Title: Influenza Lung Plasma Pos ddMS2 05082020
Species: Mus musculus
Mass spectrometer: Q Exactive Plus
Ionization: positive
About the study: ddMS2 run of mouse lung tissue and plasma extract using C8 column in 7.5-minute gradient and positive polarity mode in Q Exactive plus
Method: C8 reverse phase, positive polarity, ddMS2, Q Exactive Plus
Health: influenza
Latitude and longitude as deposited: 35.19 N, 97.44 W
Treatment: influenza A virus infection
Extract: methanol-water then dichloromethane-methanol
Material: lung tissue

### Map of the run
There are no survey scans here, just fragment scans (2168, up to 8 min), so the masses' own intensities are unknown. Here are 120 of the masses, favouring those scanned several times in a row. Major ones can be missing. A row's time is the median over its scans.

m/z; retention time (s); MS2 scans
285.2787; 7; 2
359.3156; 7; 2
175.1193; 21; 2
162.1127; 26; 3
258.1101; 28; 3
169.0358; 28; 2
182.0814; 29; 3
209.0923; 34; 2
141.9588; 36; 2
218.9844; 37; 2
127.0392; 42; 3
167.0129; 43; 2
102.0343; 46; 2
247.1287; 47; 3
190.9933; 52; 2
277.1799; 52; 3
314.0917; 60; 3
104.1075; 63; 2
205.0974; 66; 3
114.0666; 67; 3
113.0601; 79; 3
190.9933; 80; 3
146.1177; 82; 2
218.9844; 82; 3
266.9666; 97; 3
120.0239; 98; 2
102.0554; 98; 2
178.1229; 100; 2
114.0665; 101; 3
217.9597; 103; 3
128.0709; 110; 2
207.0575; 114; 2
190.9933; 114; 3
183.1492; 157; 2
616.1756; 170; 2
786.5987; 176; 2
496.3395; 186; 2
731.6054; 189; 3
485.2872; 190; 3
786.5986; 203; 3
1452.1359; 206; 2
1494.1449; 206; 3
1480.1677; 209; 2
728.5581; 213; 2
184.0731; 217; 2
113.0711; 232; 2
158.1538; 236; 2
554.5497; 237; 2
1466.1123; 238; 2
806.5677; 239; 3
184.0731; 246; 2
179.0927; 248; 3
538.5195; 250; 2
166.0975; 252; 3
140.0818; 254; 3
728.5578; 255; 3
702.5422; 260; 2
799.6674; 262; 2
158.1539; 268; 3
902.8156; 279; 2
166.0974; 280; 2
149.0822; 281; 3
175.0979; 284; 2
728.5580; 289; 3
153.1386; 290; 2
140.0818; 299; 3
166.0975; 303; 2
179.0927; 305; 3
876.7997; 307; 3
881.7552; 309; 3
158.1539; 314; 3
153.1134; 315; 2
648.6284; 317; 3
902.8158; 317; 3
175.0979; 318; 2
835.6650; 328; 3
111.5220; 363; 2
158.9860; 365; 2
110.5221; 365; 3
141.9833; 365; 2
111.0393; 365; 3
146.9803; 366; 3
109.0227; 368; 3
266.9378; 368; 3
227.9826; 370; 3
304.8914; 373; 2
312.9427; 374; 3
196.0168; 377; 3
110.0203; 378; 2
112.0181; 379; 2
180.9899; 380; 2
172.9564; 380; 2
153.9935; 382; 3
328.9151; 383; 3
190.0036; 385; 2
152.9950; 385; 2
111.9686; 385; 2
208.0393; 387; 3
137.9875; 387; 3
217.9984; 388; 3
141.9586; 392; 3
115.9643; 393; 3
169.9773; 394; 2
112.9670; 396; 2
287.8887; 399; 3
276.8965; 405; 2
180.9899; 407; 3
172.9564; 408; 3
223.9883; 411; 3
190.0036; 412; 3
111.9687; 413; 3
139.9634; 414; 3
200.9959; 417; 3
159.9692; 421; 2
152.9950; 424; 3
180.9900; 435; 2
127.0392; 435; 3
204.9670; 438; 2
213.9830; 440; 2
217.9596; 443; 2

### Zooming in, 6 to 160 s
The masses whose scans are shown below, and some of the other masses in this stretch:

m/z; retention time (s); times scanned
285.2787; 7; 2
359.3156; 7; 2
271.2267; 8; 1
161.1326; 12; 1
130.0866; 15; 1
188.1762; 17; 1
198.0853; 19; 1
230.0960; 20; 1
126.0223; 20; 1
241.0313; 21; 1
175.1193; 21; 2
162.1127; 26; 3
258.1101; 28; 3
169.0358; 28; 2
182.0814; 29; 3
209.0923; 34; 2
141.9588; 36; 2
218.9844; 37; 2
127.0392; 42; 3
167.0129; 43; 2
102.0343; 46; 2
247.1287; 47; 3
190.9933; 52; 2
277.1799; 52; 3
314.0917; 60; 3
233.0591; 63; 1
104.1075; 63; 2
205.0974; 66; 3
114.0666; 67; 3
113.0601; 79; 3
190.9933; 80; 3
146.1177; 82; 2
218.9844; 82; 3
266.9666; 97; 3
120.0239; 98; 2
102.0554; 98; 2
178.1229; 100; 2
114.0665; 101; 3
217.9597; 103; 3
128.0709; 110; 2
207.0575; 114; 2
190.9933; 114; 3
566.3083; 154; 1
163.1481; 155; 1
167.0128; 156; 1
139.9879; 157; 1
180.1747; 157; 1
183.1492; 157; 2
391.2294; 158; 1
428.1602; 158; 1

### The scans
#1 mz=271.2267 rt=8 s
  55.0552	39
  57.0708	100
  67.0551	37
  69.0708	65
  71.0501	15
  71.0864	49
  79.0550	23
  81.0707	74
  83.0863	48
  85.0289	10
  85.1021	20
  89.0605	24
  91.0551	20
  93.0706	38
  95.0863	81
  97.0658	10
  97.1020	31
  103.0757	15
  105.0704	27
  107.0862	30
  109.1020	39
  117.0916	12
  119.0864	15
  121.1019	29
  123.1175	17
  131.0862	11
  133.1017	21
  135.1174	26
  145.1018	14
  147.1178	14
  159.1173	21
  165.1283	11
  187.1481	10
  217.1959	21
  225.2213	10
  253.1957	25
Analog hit: MG 12:0 | [M+H-H2O]+ | delta +14.0157 | +CH2. Ion formula C16H31O3+. Most simply one more CH2 (methylated form or homolog), position undetermined. The scaffold is a hypothesis.
Annotated peaks:
- 55.0552 = C4H7+
- 57.0708 = C4H9+
- 67.0551 = C5H7+
- 69.0708 = C5H9+
- 71.0501 = C4H7O+
- 71.0864 = C5H11+
- 79.0550 = C6H7+
- 81.0707 = C6H9+
- 83.0863 = C6H11+
- 85.1021 = C6H13+
- 91.0551 = C7H7+
- 93.0706 = C7H9+
- 95.0863 = C7H11+
- 97.0658 = C6H9O+
- 97.1020 = C7H13+
- 103.0757 = C5H11O2+
- 105.0704 = C8H9+
- 107.0862 = C8H11+
- 109.1020 = C8H13+
- 117.0916 = C6H13O2+
- 119.0864 = C9H11+
- 121.1019 = C9H13+
- 123.1175 = C9H15+
- 133.1017 = C10H13+
- 135.1174 = C10H15+
- 145.1018 = C11H13+
- 147.1178 = C11H15+

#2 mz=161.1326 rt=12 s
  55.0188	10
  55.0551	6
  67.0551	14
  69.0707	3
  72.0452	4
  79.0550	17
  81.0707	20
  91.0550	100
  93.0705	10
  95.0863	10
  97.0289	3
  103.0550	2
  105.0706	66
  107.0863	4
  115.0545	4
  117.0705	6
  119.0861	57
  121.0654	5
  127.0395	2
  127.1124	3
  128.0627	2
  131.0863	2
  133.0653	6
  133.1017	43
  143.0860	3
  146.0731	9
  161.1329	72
Composition C12H17+; not identified further. Estimated probability 0.99.
Annotated peaks:
- 55.0551 = C4H7+
- 67.0551 = C5H7+ (loss of C7H10)
- 79.0550 = C6H7+ (loss of C6H10)
- 81.0707 = C6H9+ (loss of C6H8)
- 91.0550 = C7H7+ (loss of C5H10)
- 93.0705 = C7H9+ (loss of C5H8)
- 95.0863 = C7H11+ (loss of C5H6)
- 105.0706 = C8H9+ (loss of C4H8)
- 107.0863 = C8H11+ (loss of C4H6)
- 117.0705 = C9H9+ (loss of C3H8)
- 119.0861 = C9H11+ (loss of C3H6)
- 133.1017 = C10H13+ (loss of C2H4)
- 161.1329 = precursor

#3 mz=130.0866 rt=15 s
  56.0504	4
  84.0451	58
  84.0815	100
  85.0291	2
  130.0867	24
Composition C6H12NO2+; not identified further. Estimated probability 1.00. Class: Carboxylic acids and derivatives. May be an in-source fragment.
Annotated peaks:
- 84.0451 = C4H6NO+ (loss of C2H6O)
- 84.0815 = C5H10N+ (loss of CH2O2)
- 130.0867 = precursor

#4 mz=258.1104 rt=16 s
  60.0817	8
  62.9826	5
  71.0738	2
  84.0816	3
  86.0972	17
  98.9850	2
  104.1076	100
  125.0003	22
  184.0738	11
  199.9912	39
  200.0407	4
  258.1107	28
Composition C8H21NO6P+; not identified further. Estimated probability 1.00. Class: Glycerophospholipids.
Annotated peaks:
- 60.0817 = C3H10N+
- 86.0972 = C5H12N+
- 104.1076 = C5H14NO+
- 125.0003 = C2H6O4P+
- 184.0738 = C5H15NO4P+ (loss of C3H6O2)
- 258.1107 = precursor

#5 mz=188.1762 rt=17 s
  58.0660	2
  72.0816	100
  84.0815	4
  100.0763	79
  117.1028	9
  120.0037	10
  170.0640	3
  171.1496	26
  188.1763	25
[M+H]+, C9H21N3O, C(CCN)CNCCCNC(C)=O, N1-Acetylspermidine [level 2]. Class: Organic acids and derivatives / Carboximidic acids and derivatives.
Annotated peaks:
- 58.0660 = C3H8N+
- 72.0816 = C4H10N+ (*CCCCN)
- 84.0815 = C5H10N+
- 100.0763 = C5H10NO+ (*CCCNC(C)=O)
- 117.1028 = C5H13N2O+ (*NCCCNC(C)=O)
- 171.1496 = C9H19N2O+ (loss of NH3)
- 188.1763 = precursor

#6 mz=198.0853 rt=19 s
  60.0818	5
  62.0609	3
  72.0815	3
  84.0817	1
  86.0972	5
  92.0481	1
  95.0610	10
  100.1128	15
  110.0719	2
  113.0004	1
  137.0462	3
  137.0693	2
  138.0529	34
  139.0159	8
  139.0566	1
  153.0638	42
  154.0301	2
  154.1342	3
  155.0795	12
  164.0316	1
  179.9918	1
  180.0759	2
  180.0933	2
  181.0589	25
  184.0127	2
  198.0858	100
Tentative: Citrulline (C6H13N3O3, [M+Na]+), NC(=O)NCCCC(N)C(=O)O, or a close isomer. (Organic acids and derivatives > Carboxylic acids and derivatives).
Annotated peaks:
- 92.0481 = C4H7NNa+
- 137.0693 = C5H10N2NaO+ (loss of CH3NO2)
- 138.0529 = C5H9NNaO2+ (loss of CH4N2O)
- 153.0638 = C5H10N2NaO2+ (loss of CH3NO)
- 155.0795 = C5H12N2NaO2+ (loss of HNCO)
- 180.0759 = C6H11N3NaO2+ (loss of H2O)
- 181.0589 = C6H10N2NaO3+ (loss of NH3)
- 198.0858 = precursor

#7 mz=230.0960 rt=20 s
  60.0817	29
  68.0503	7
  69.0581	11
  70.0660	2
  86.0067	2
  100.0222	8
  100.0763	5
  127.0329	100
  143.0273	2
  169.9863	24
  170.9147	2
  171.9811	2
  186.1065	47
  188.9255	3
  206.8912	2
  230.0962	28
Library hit: Ergothioneine; C9H15N3O2S; [M+H]+; C[N+](C)(C)C(Cc1c[nH]c(=S)[nH]1)C(=O)[O-]. Belongs to Carboxylic acids and derivatives.
Annotated peaks:
- 60.0817 = C3H10N+ protonated trimethylamine
- 68.0503 = C4H6N+
- 86.0067 = C3H4NS+
- 100.0222 = C4H6NS+
- 127.0329 = C5H7N2S+
- 143.0273 = C5H7N2OS+ (loss of C4H9NO)
- 186.1065 = C8H16N3S+ (loss of CO2)
- 230.0962 = precursor

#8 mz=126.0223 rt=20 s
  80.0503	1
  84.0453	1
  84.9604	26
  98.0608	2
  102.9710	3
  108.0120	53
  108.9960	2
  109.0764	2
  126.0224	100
[M+H]+ of C2H7NO3S: Taurine, NCCS(=O)(=O)O. Estimated probability 0.96. Class: Organic sulfonic acids and derivatives.
Annotated peaks:
- 108.0120 = C2H6NO2S+ (loss of H2O)
- 108.9960 = C2H5O3S+ (loss of NH3)
- 126.0224 = precursor
Candidates for C2H7NO3S [M+H]+, with the chance of each:
- Taurine, NCCS(=O)(=O)O 96%
- not listed 4%

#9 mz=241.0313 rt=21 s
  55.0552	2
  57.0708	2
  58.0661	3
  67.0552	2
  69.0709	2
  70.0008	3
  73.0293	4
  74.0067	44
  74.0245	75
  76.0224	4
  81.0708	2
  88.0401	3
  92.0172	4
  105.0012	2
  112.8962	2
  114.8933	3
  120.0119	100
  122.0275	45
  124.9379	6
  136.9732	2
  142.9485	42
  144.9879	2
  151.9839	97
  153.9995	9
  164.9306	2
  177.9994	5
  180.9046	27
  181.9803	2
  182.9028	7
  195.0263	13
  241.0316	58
Cystine, C6H12N2O4S2, [M+H]+, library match (level 2). SMILES C(N)(CSSCC(N)C(=O)O)C(=O)O. Class: Organic acids and derivatives / Carboxylic acids and derivatives.
Annotated peaks:
- 73.0293 = C3H5O2+
- 74.0067 = C2H4NS+
- 74.0245 = C2H4NO2+
- 76.0224 = C2H6NS+
- 88.0401 = C3H6NO2+
- 92.0172 = C2H6NOS+
- 105.0012 = C3H5O2S+
- 120.0119 = C3H6NO2S+
- 122.0275 = C3H8NO2S+
- 136.9732 = C3H5O2S2+
- 151.9839 = C3H6NO2S2+ (loss of C3H7NO2)
- 153.9995 = C3H8NO2S2+ (loss of C3H5NO2)
- 177.9994 = C5H8NO2S2+ (loss of CH5NO2)
- 195.0263 = C5H11N2O2S2+ (loss of CH2O2)
- 241.0316 = precursor

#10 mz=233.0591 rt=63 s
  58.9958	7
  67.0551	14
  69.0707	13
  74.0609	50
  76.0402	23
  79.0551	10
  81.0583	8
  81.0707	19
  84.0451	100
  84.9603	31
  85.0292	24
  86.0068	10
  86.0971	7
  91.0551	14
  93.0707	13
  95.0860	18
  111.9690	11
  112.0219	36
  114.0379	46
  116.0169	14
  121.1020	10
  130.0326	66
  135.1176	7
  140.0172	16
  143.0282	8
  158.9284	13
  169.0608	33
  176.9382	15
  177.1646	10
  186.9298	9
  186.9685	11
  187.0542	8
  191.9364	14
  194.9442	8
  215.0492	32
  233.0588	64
Precursor loses H2O to 215.0492. Candidate ion formulas, none certain: C8H13N2O4S+ 0.88. Top candidate: [M+H]+ of C8H12N2O4S. If C8H13N2O4S+: peaks explained: 215.0492 C8H11N2O3S+, 187.0542 C7H11N2O2S+, 169.0608 C7H9N2O3+, 143.0282 C5H7N2OS+, 140.0172 C6H6NOS+, 130.0326 C5H8NOS+, 116.0169 C4H6NOS+, 114.0379 C5H8NS+, 112.0219 C5H6NS+, 95.0860 C7H11+, 93.0707 C7H9+, 91.0551 C7H7+, 86.0971 C5H12N+, 86.0068 C3H4NS+, 85.0292 C4H5O2+, 84.0451 C4H6NO+, 81.0707 C6H9+, 79.0551 C6H7+, 76.0402 C2H6NO2+, 74.0609 C3H8NO+, 69.0707 C5H9+, 67.0551 C5H7+, 58.9958 C2H3S+.

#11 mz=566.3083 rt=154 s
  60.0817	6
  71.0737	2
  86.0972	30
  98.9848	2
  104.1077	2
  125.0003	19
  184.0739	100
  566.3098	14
Tentative composition C24H50NNaO10P+. Another ion of the same compound would help confirm this. Estimated probability 0.70.
Annotated peaks:
- 60.0817 = C3H10N+
- 86.0972 = C5H12N+
- 566.3098 = precursor

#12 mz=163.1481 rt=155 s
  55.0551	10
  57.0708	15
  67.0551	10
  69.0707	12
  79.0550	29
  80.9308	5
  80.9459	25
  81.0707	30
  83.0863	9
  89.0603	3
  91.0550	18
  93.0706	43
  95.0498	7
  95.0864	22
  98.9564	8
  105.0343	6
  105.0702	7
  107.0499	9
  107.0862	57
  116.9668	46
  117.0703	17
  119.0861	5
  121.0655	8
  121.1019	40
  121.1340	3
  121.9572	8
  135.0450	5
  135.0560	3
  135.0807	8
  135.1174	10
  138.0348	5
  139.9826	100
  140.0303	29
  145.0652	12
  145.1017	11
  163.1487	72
Composition C12H19+; not identified further. Estimated probability 0.96.
Annotated peaks:
- 55.0551 = C4H7+
- 57.0708 = C4H9+
- 67.0551 = C5H7+ (loss of C7H12)
- 69.0707 = C5H9+ (loss of C7H10)
- 79.0550 = C6H7+ (loss of C6H12)
- 81.0707 = C6H9+ (loss of C6H10)
- 83.0863 = C6H11+ (loss of C6H8)
- 91.0550 = C7H7+ (loss of C5H12)
- 93.0706 = C7H9+ (loss of C5H10)
- 95.0864 = C7H11+ (loss of C5H8)
- 105.0702 = C8H9+ (loss of C4H10)
- 107.0862 = C8H11+ (loss of C4H8)
- 119.0861 = C9H11+ (loss of C3H8)
- 121.1019 = C9H13+ (loss of C3H6)
- 135.1174 = C10H15+ (loss of C2H4)
- 163.1487 = precursor

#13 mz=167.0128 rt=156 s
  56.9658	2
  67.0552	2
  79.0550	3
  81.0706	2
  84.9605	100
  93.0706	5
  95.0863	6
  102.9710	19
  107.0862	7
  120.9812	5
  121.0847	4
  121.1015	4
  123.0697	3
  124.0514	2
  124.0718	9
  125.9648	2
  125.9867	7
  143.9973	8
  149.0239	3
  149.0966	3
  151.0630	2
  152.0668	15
Probably not a sample metabolite as such: calcium adduct ion, CaC5H7N2O2+. This scan alone may not settle the call. Estimated probability 0.74.

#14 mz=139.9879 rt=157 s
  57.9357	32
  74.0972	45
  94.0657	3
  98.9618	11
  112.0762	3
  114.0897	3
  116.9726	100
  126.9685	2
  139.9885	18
Reads as inorganic or metal-containing ion. This scan alone may not settle the call. Estimated probability 0.78.

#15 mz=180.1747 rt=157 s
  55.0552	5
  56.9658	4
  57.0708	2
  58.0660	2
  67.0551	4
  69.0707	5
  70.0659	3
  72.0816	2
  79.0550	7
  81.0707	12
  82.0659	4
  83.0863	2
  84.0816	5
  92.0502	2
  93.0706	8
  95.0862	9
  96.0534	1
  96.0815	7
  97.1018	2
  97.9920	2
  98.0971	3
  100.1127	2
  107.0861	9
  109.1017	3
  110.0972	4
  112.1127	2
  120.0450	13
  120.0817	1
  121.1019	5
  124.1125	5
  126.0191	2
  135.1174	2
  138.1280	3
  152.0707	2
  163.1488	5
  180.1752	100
Composition C12H22N+; not identified further. Estimated probability 0.97.
Annotated peaks:
- 55.0552 = C4H7+
- 57.0708 = C4H9+
- 58.0660 = C3H8N+
- 67.0551 = C5H7+
- 69.0707 = C5H9+
- 70.0659 = C4H8N+
- 72.0816 = C4H10N+
- 79.0550 = C6H7+
- 81.0707 = C6H9+ (loss of C6H13N)
- 82.0659 = C5H8N+ (loss of C7H14)
- 83.0863 = C6H11+ (loss of C6H11N)
- 84.0816 = C5H10N+ (loss of C7H12)
- 93.0706 = C7H9+ (loss of C5H13N)
- 95.0862 = C7H11+ (loss of C5H11N)
- 96.0815 = C6H10N+ (loss of C6H12)
- 97.1018 = C7H13+ (loss of C5H9N)
- 98.0971 = C6H12N+ (loss of C6H10)
- 100.1127 = C6H14N+ (loss of C6H8)
- 107.0861 = C8H11+ (loss of C4H11N)
- 109.1017 = C8H13+ (loss of C4H9N)
- 110.0972 = C7H12N+ (loss of C5H10)
- 112.1127 = C7H14N+ (loss of C5H8)
- 121.1019 = C9H13+ (loss of C3H9N)
- 124.1125 = C8H14N+ (loss of C4H8)
- 135.1174 = C10H15+ (loss of C2H7N)
- 138.1280 = C9H16N+ (loss of C3H6)
- 163.1488 = C12H19+ (loss of NH3)
- 180.1752 = precursor

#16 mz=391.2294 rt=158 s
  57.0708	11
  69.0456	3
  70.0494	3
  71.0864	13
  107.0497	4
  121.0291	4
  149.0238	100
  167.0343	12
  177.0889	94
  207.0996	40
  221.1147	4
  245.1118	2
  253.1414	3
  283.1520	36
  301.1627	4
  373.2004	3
Likely Hexa(methoxymethyl)melamine, COCN(COC)c1nc(N(COC)COC)nc(N(COC)COC)n1 (C15H30N6O6, [M+H]+). Estimated probability 0.77. Class: Organonitrogen compounds.
Annotated peaks:
- 57.0708 = C4H9+
- 71.0864 = C5H11+
- 149.0238 = C8H5O3+
- 167.0343 = C8H7O4+
Candidates for C15H30N6O6 [M+H]+, with the chance of each:
- Hexa(methoxymethyl)melamine, COCN(COC)c1nc(N(COC)COC)nc(N(COC)COC)n1 77%
- not listed 23%

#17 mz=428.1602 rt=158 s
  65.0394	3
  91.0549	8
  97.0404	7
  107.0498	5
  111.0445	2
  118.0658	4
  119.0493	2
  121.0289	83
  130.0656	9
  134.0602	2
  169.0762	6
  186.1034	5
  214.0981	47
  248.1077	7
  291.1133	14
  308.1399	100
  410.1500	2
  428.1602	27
Ion C25H22N3O4+, likely [M+H]+ of C25H21N3O4; structure open. Estimated probability 0.82.
Annotated peaks:
- 91.0549 = C7H7+
- 97.0404 = C4H5N2O+
- 107.0498 = C7H7O+
- 118.0658 = C8H8N+
- 121.0289 = C7H5O2+
- 130.0656 = C9H8N+
- 169.0762 = C11H9N2+
- 186.1034 = C11H12N3+
- 214.0981 = C12H12N3O+
- 248.1077 = C17H14NO+
- 291.1133 = C18H15N2O2+
- 308.1399 = C18H18N3O2+
- 428.1602 = precursor

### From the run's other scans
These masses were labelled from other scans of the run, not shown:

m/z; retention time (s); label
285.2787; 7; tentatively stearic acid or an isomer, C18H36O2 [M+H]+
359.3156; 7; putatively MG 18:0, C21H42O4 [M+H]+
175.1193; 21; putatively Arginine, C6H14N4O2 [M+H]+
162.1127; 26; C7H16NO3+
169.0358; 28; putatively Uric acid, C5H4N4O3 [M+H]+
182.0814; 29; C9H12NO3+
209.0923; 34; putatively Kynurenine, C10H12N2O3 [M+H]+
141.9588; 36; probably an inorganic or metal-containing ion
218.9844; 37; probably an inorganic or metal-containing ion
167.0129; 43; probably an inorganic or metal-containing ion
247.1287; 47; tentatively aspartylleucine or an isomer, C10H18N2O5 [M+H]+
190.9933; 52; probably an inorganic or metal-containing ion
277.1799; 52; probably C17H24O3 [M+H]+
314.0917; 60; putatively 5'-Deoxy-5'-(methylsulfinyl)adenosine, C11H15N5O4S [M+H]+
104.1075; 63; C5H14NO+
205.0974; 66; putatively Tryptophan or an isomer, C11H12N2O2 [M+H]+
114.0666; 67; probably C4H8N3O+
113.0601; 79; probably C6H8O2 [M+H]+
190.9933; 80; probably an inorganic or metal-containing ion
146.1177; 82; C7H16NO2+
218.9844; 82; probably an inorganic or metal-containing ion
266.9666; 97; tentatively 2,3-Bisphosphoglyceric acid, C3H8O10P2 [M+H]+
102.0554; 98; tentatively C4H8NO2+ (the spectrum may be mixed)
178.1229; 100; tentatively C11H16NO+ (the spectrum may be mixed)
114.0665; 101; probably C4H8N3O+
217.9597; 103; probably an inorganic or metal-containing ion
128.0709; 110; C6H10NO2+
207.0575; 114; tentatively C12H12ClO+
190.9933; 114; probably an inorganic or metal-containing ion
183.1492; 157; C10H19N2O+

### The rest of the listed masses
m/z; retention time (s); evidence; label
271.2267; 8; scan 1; C16H31O3+
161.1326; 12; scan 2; C12H17+
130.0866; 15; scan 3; C6H12NO2+
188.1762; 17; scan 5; putatively N1-Acetylspermidine, C9H21N3O [M+H]+
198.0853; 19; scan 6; tentatively Citrulline or an isomer, C6H13N3O3 [M+Na]+
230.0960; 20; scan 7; putatively Ergothioneine, C9H15N3O2S [M+H]+
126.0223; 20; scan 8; Taurine, C2H7NO3S [M+H]+
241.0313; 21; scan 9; putatively Cystine, C6H12N2O4S2 [M+H]+
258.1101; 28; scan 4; C8H21NO6P+
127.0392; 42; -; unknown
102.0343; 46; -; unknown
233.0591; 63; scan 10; unknown
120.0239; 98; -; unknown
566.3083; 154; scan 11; tentatively C24H50NNaO10P+
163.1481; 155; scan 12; C12H19+
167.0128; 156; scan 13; probably a calcium adduct ion
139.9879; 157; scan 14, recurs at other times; probably an inorganic or metal-containing ion (perhaps background, or a peak's tail)
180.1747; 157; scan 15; C12H22N+
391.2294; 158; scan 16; likely Hexa(methoxymethyl)melamine, C15H30N6O6 [M+H]+, usually a lab contaminant
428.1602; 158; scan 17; probably C25H21N3O4 [M+H]+